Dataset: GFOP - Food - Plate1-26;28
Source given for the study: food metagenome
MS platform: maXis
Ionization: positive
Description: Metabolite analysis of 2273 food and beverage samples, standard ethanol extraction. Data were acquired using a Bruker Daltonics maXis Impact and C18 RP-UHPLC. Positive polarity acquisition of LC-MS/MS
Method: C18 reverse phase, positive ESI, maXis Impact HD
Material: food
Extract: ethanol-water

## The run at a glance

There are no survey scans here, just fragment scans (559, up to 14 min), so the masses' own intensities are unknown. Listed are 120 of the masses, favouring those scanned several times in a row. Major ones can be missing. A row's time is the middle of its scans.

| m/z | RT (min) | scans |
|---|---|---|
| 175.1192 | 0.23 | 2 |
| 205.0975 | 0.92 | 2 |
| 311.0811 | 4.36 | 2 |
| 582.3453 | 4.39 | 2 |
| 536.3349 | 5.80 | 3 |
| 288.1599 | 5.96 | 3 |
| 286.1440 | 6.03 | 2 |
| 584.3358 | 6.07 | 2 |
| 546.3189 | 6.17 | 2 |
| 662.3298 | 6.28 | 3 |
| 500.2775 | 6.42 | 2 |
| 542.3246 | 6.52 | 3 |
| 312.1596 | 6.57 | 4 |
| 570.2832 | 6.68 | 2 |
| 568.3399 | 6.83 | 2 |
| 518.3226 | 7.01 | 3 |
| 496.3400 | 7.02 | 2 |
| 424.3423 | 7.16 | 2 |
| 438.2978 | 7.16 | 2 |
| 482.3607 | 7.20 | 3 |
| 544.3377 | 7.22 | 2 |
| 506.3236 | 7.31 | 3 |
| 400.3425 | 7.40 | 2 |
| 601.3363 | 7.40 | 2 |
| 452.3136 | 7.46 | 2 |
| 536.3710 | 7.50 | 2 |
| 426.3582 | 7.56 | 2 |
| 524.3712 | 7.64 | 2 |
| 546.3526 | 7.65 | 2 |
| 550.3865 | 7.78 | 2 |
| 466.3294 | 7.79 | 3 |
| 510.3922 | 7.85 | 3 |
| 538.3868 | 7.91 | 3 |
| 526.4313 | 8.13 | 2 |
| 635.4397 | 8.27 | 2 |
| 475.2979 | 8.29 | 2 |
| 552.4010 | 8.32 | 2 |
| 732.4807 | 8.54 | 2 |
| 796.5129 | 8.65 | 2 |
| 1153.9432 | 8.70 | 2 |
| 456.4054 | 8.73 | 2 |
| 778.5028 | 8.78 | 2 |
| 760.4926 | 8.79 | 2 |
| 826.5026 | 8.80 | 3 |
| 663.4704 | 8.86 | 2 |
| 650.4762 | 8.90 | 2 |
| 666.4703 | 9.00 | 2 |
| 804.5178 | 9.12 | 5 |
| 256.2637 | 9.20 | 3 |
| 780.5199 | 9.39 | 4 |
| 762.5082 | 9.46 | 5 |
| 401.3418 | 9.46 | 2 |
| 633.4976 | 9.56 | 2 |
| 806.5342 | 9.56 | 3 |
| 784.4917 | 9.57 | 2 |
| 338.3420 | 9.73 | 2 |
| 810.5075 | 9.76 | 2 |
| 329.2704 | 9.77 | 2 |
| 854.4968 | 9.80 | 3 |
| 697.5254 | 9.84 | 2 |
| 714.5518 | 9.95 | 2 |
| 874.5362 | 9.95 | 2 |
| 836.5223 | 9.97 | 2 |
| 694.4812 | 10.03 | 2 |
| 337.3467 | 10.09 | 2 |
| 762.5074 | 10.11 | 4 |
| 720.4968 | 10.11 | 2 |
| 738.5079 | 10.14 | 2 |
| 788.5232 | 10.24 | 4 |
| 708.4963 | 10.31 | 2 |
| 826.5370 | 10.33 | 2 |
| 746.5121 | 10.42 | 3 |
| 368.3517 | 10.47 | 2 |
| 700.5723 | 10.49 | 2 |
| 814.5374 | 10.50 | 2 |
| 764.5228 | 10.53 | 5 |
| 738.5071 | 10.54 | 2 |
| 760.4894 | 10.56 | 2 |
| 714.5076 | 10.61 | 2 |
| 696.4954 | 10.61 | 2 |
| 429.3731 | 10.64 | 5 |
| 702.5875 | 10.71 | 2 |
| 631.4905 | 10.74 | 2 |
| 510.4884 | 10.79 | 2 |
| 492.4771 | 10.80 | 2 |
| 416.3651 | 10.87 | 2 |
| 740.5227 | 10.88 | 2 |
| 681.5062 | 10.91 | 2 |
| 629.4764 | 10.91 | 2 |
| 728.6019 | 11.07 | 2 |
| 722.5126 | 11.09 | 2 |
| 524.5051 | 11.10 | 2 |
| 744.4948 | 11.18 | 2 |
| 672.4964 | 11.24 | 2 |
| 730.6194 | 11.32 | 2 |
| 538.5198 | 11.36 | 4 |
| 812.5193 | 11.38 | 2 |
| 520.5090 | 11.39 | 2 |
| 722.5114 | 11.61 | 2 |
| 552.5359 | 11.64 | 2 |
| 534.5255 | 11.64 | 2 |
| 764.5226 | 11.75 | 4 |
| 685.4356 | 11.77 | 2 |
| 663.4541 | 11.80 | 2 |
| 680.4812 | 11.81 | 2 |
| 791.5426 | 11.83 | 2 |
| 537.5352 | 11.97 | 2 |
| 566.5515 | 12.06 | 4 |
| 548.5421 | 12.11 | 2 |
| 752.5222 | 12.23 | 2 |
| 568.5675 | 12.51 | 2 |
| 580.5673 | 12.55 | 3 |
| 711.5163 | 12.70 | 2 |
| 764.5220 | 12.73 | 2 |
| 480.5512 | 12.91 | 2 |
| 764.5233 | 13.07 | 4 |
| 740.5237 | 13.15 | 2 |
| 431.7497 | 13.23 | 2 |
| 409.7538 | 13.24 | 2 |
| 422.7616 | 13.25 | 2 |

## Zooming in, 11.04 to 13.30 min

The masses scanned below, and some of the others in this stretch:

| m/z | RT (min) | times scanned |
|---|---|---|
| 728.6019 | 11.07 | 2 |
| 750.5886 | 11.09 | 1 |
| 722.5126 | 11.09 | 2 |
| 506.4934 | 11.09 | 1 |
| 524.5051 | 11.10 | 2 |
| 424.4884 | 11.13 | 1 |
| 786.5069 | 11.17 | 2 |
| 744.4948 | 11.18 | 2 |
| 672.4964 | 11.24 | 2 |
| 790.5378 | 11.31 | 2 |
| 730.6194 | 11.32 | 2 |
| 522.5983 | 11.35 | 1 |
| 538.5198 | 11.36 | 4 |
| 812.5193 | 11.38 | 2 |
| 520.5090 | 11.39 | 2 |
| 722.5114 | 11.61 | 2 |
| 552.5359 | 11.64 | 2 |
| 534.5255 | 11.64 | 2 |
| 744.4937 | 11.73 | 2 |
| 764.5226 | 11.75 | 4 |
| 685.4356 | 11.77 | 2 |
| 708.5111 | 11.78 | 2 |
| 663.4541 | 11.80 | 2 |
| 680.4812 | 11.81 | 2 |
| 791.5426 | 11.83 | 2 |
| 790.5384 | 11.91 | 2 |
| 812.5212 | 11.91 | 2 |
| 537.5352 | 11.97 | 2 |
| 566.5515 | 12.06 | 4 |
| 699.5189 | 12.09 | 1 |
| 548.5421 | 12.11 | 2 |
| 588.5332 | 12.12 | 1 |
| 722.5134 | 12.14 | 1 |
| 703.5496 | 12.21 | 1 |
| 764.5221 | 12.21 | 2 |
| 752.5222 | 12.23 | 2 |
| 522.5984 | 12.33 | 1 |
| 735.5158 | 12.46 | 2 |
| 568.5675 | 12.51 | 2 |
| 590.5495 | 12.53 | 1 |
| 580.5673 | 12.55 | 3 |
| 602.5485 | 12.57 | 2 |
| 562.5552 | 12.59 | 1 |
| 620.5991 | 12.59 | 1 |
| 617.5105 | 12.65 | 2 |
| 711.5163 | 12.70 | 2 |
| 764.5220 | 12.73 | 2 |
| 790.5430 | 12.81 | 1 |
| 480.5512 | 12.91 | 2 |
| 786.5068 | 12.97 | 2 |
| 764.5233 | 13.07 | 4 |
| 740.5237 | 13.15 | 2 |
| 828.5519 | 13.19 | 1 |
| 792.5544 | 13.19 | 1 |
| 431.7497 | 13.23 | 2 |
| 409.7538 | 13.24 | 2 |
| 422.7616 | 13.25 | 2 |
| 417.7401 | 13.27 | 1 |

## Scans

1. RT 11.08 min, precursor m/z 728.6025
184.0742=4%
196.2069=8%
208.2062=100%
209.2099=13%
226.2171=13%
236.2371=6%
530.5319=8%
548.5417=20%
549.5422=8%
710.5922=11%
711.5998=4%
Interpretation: Fragments: 710.5922 C42H80NO7+, 548.5417 C36H70NO2+, 530.5319 C36H68NO+, 226.2171 C14H28NO+, 208.2062 C14H26N+, 196.2069 C13H26N+. Likely the lipid HexCer 36:1;O2 (C42H81NO8, [M+H]+).

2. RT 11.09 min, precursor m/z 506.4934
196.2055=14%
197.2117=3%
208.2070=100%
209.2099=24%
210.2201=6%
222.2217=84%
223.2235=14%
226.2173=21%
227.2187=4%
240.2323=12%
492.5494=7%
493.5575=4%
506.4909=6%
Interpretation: Likely the lipid Cer 33:1;O2 (C33H65NO3, [M+H-H2O]+).

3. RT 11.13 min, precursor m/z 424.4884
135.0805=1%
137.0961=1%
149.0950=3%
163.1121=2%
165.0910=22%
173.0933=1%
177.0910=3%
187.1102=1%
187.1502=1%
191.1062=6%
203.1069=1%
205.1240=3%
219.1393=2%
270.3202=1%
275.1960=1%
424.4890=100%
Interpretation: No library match. No confident formula. By mass alone: 163.1121 C11H15O+, 137.0961 C9H13O+.

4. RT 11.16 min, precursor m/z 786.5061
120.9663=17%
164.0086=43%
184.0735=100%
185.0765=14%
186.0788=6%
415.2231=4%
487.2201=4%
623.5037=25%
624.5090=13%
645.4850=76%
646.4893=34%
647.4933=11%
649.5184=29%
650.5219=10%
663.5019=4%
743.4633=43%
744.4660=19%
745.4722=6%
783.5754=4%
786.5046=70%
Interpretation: The ion is C43H74NNaO8P+.

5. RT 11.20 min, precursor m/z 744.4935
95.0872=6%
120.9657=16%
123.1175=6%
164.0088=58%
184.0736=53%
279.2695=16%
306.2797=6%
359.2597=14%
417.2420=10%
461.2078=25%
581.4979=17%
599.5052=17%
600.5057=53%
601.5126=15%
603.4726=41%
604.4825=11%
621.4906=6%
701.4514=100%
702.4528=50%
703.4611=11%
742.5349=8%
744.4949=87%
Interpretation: Fragments: 701.4514 C39H67NaO7P+, 599.5052 C39H67O4+, 461.2078 C23H35NaO6P+, 359.2597 C23H35O3+, 279.2695 C19H35O+, 164.0088 C2H8NNaO4P+. The ion is C41H72NNaO7P+. Likely class: Glycerophospholipids.

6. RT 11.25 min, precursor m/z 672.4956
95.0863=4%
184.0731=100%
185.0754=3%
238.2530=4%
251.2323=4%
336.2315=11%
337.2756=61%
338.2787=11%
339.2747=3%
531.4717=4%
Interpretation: Assigned ions: 337.2756 C21H37O3+, 336.2315 C16H35NO4P+. The ion is C37H71NO7P+.

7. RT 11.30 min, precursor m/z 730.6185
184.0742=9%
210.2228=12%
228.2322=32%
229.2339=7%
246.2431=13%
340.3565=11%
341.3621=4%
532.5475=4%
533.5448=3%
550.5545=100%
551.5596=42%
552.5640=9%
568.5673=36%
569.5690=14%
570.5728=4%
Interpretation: Peaks explained: 568.5673 C36H74NO3+, 246.2431 C14H32NO2+, 228.2322 C14H30NO+, 210.2228 C14H28N+. The ion is C42H84NO8+.

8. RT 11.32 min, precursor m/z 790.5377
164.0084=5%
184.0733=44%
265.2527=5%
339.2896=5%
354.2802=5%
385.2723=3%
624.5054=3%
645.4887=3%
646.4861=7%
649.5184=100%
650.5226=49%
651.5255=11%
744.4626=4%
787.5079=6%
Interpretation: Assigned ions: 646.4861 C42H64NO4+, 265.2527 C18H33O+. The ion is C45H77NO8P+.

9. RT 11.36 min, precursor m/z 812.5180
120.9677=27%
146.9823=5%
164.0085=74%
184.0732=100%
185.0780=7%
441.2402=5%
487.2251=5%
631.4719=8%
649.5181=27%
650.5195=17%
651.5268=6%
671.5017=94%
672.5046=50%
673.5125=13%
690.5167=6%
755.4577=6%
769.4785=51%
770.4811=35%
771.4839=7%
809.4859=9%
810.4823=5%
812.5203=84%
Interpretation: Fragment formulas: 769.4785 C43H71NaO8P+, 164.0085 C2H8NNaO4P+. Best ion formula, uncertain: C45H76NNaO8P+. Likely class: Glycerophospholipids.

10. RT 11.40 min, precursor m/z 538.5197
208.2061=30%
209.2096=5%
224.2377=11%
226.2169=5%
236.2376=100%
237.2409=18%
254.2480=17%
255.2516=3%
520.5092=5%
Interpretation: Likely the lipid Cer 34:1;O2 (C34H67NO3, [M+H]+). A better scan would help confirm this.

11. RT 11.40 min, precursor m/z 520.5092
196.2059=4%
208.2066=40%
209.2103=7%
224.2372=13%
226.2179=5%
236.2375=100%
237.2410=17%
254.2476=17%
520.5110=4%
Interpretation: Appears at about the same time as scan 10, and together they fit one molecule, C34H67NO3, as [M+H]+ there and [M+H-H2O]+ here. Fragments: 254.2476 C16H32NO+, 236.2375 C16H30N+, 224.2372 C15H30N+, 208.2066 C14H26N+. A weak lead: Cer 34:1;O2, C34H67NO3, [M+H-H2O]+.

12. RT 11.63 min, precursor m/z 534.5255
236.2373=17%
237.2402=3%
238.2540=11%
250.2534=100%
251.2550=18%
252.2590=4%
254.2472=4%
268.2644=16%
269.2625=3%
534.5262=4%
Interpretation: Peaks explained: 250.2534 C17H32N+, 236.2373 C16H30N+. A weak lead: Cer 35:1;O2, C35H69NO3, [M+H-H2O]+.

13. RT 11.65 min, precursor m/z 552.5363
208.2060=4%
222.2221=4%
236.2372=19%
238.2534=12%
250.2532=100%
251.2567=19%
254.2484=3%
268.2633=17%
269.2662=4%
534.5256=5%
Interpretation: Elutes with scan 12, and together they fit one molecule, C35H69NO3, as [M+H-H2O]+ there and [M+H]+ here. The ion is then C35H70NO3+.

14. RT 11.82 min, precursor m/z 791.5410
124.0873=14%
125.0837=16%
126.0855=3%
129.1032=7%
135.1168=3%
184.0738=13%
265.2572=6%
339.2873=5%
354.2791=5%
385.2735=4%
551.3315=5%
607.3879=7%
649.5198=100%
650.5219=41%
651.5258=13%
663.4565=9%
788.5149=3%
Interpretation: The ion is C45H77NO8P+. The selected precursor is its M+1 isotope peak.

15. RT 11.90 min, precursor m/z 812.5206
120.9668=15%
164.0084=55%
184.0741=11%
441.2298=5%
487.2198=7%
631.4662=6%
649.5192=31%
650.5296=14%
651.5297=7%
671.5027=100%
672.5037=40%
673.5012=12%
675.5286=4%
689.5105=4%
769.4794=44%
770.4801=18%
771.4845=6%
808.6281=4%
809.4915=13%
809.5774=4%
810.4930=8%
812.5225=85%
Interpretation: Fragment formulas: 769.4794 C43H71NaO8P+, 164.0084 C2H8NNaO4P+. The ion is C45H76NNaO8P+. Likely class: Glycerophospholipids.

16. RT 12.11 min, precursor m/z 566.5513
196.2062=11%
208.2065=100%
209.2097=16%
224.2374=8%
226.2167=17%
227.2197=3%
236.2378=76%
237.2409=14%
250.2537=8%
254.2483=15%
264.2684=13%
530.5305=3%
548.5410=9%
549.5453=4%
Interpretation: Assigned product ions: 254.2483 C16H32NO+, 236.2378 C16H30N+, 226.2167 C14H28NO+, 208.2065 C14H26N+. Ion C36H72NO3+, likely [M+H]+ of C36H71NO3; structure open. Likely class: Sphingolipids.

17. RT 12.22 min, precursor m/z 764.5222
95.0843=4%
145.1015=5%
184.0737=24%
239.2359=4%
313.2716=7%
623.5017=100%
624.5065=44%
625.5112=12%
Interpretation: The ion is C43H75NO8P+.

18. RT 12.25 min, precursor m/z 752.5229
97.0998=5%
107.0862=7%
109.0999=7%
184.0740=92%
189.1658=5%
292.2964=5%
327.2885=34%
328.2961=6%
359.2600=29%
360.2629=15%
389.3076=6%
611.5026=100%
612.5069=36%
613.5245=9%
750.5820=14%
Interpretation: Fragments: 359.2600 C23H35O3+, 107.0862 C8H11+. The ion is C42H75NO8P+.

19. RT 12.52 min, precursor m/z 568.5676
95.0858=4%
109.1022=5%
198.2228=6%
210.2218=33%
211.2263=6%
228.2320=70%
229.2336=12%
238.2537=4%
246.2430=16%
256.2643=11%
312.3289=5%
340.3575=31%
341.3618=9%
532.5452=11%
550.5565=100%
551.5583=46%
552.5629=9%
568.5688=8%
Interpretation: Assigned product ions: 550.5565 C36H72NO2+, 340.3575 C22H46NO+, 228.2320 C14H30NO+, 210.2218 C14H28N+. A weak lead: Cer 36:0;O2, C36H73NO3, [M+H]+.

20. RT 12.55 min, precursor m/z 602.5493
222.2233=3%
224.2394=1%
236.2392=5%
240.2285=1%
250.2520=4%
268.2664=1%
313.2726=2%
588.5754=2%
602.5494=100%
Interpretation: Best ion formula, uncertain: C37H73NNaO3+. A better scan would help confirm this.

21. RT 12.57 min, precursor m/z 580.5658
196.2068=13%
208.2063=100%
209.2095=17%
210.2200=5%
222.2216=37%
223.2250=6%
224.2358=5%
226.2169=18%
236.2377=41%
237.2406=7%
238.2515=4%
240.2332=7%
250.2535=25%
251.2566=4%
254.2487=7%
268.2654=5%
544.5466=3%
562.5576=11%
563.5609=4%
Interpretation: Assigned product ions: 236.2377 C16H30N+, 208.2063 C14H26N+. Likely the lipid Cer 37:1;O2 (C37H73NO3, [M+H]+).

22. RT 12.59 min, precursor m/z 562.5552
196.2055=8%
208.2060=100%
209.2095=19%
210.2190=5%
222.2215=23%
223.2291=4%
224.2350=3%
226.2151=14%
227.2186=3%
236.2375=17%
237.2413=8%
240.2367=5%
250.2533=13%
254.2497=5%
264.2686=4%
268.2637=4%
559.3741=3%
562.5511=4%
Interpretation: Comes out with scan 21, and together they fit one molecule, C37H73NO3, as [M+H]+ there and [M+H-H2O]+ here. Fragment formulas: 250.2533 C17H32N+, 236.2375 C16H30N+, 222.2215 C15H28N+, 208.2060 C14H26N+. A weak lead: Cer 37:1;O2, C37H73NO3, [M+H-H2O]+.

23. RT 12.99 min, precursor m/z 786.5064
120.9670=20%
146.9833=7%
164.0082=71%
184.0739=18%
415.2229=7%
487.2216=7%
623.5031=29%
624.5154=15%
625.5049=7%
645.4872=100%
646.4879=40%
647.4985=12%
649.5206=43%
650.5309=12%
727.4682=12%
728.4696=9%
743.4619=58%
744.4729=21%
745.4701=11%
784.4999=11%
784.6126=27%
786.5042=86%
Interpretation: Assigned product ions: 743.4619 C41H69NaO8P+, 164.0082 C2H8NNaO4P+. The ion is C43H74NNaO8P+.

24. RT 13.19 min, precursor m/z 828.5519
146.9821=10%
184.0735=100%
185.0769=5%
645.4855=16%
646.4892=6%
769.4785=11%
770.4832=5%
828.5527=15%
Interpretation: Fragments: 769.4785 C43H71NaO8P+, 146.9821 C2H5NaO4P+. Best ion formula, uncertain: C46H80NNaO8P+.

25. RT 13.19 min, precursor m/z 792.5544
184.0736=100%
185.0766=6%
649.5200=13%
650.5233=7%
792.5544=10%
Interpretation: The ion is C45H79NO8P+.

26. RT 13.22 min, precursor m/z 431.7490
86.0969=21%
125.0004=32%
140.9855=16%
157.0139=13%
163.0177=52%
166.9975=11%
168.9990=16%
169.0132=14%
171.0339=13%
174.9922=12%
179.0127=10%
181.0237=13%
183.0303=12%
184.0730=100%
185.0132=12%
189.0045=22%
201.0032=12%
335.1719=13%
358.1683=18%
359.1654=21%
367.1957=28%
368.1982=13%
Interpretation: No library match. No confident formula. By mass alone: 157.0139 C6H5O5+, 86.0969 C5H12N+.

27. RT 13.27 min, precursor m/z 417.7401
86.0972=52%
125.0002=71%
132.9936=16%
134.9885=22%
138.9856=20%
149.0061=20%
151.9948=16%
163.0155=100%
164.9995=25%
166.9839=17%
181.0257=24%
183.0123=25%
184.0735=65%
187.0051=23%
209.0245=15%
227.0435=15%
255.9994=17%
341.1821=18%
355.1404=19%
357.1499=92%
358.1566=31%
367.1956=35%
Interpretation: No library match. No confident formula.

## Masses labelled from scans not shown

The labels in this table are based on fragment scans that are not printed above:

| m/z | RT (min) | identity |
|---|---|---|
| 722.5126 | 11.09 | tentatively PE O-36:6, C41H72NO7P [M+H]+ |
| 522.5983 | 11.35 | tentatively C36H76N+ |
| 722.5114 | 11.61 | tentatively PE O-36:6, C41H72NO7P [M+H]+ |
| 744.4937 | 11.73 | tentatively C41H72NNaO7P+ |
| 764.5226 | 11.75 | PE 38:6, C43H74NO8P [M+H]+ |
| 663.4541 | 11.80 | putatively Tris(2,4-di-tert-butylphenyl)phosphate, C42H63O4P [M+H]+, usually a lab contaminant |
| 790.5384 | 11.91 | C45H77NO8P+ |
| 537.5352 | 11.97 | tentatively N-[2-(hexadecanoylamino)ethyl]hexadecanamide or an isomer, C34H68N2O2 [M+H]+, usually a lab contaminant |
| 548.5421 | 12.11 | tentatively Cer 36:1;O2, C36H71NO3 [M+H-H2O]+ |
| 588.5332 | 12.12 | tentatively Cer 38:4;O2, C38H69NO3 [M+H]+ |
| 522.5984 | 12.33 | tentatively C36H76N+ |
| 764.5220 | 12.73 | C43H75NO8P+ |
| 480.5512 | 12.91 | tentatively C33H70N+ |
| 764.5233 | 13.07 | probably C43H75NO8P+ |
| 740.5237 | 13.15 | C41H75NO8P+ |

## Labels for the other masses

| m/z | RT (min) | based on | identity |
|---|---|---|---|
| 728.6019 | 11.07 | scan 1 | likely HexCer 36:1;O2, C42H81NO8 [M+H]+ |
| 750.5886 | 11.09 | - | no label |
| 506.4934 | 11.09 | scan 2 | likely Cer 33:1;O2, C33H65NO3 [M+H-H2O]+ |
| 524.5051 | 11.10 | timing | probably [M+H]+ of the molecule that gives 506.4934 (likely Cer 33:1;O2) |
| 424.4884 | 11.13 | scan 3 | no label |
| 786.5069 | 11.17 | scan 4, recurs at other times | C43H74NNaO8P+ (perhaps background, or a peak's tail) |
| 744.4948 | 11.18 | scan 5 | C41H72NNaO7P+ |
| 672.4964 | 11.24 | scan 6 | C37H71NO7P+ |
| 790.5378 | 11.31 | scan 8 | probably C45H77NO8P+ |
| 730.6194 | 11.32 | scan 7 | probably C42H84NO8+ |
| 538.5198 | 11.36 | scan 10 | likely Cer 34:1;O2, C34H67NO3 [M+H]+ |
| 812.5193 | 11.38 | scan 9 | tentatively C45H76NNaO8P+ |
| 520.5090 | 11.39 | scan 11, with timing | probably [M+H-H2O]+ of the molecule that gives 538.5198 (likely Cer 34:1;O2) |
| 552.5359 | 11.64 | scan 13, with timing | probably [M+H]+ of the molecule that gives 534.5255 (tentatively Cer 35:1;O2) |
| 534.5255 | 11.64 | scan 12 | tentatively Cer 35:1;O2, C35H69NO3 [M+H-H2O]+ |
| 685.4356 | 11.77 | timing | probably [M+Na]+ of the molecule that gives 663.4541 (putatively Tris(2,4-di-tert-butylphenyl)phosphate), usually a lab contaminant |
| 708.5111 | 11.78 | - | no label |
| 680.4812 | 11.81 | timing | probably [M+NH4]+ of the molecule that gives 663.4541 (putatively Tris(2,4-di-tert-butylphenyl)phosphate), usually a lab contaminant |
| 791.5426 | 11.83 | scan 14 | perhaps an isotope peak of C45H77NO8P+ |
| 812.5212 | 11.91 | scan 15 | C45H76NNaO8P+ |
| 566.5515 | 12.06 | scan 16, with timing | probably [M+H]+ of the molecule that gives 548.5421 (tentatively Cer 36:1;O2) |
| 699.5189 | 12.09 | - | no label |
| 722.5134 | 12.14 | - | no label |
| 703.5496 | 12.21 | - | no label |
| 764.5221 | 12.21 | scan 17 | probably C43H75NO8P+ |
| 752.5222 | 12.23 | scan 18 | probably C42H75NO8P+ |
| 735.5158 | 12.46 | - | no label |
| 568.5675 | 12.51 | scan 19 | tentatively Cer 36:0;O2, C36H73NO3 [M+H]+ |
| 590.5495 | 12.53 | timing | probably [M+Na]+ of the molecule that gives 568.5675 (tentatively Cer 36:0;O2) |
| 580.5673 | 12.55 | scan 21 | likely Cer 37:1;O2, C37H73NO3 [M+H]+ |
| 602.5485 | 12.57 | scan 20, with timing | probably [M+Na]+ of the molecule that gives 580.5673 (likely Cer 37:1;O2) |
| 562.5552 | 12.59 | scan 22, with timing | probably [M+H-H2O]+ of the molecule that gives 580.5673 (likely Cer 37:1;O2) |
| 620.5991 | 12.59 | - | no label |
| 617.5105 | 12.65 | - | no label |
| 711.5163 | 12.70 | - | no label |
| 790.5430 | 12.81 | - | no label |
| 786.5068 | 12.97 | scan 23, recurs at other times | C43H74NNaO8P+ (perhaps background, or a peak's tail) |
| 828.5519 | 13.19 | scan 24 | tentatively C46H80NNaO8P+ |
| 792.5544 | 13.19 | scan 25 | C45H79NO8P+ |
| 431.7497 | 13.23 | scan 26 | no label |
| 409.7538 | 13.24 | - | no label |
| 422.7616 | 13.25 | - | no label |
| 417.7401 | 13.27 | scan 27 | no label |

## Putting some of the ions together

- At 11.09 min, 2 masses probably come from one molecule, likely Cer 33:1;O2 (C33H65NO3): 506.4934 [M+H-H2O]+ and 524.5051 [M+H]+.
- At 11.36 min, 2 masses probably come from one molecule, likely Cer 34:1;O2 (C34H67NO3): 538.5198 [M+H]+ and 520.5090 [M+H-H2O]+.
- At 11.64 min, 2 masses probably come from one molecule, tentatively Cer 35:1;O2 (C35H69NO3): 534.5255 [M+H-H2O]+ and 552.5359 [M+H]+.
- At 11.80 min, 3 masses probably come from one molecule, putatively Tris(2,4-di-tert-butylphenyl)phosphate (C42H63O4P), usually a lab contaminant: 663.4541 [M+H]+, 685.4356 [M+Na]+ and 680.4812 [M+NH4]+.
- At 12.11 min, 2 masses probably come from one molecule, tentatively Cer 36:1;O2 (C36H71NO3): 548.5421 [M+H-H2O]+ and 566.5515 [M+H]+.
- At 12.51 min, 2 masses probably come from one molecule, tentatively Cer 36:0;O2 (C36H73NO3): 568.5675 [M+H]+ and 590.5495 [M+Na]+.
- At 12.55 min, 3 masses probably come from one molecule, likely Cer 37:1;O2 (C37H73NO3): 580.5673 [M+H]+, 602.5485 [M+Na]+ and 562.5552 [M+H-H2O]+.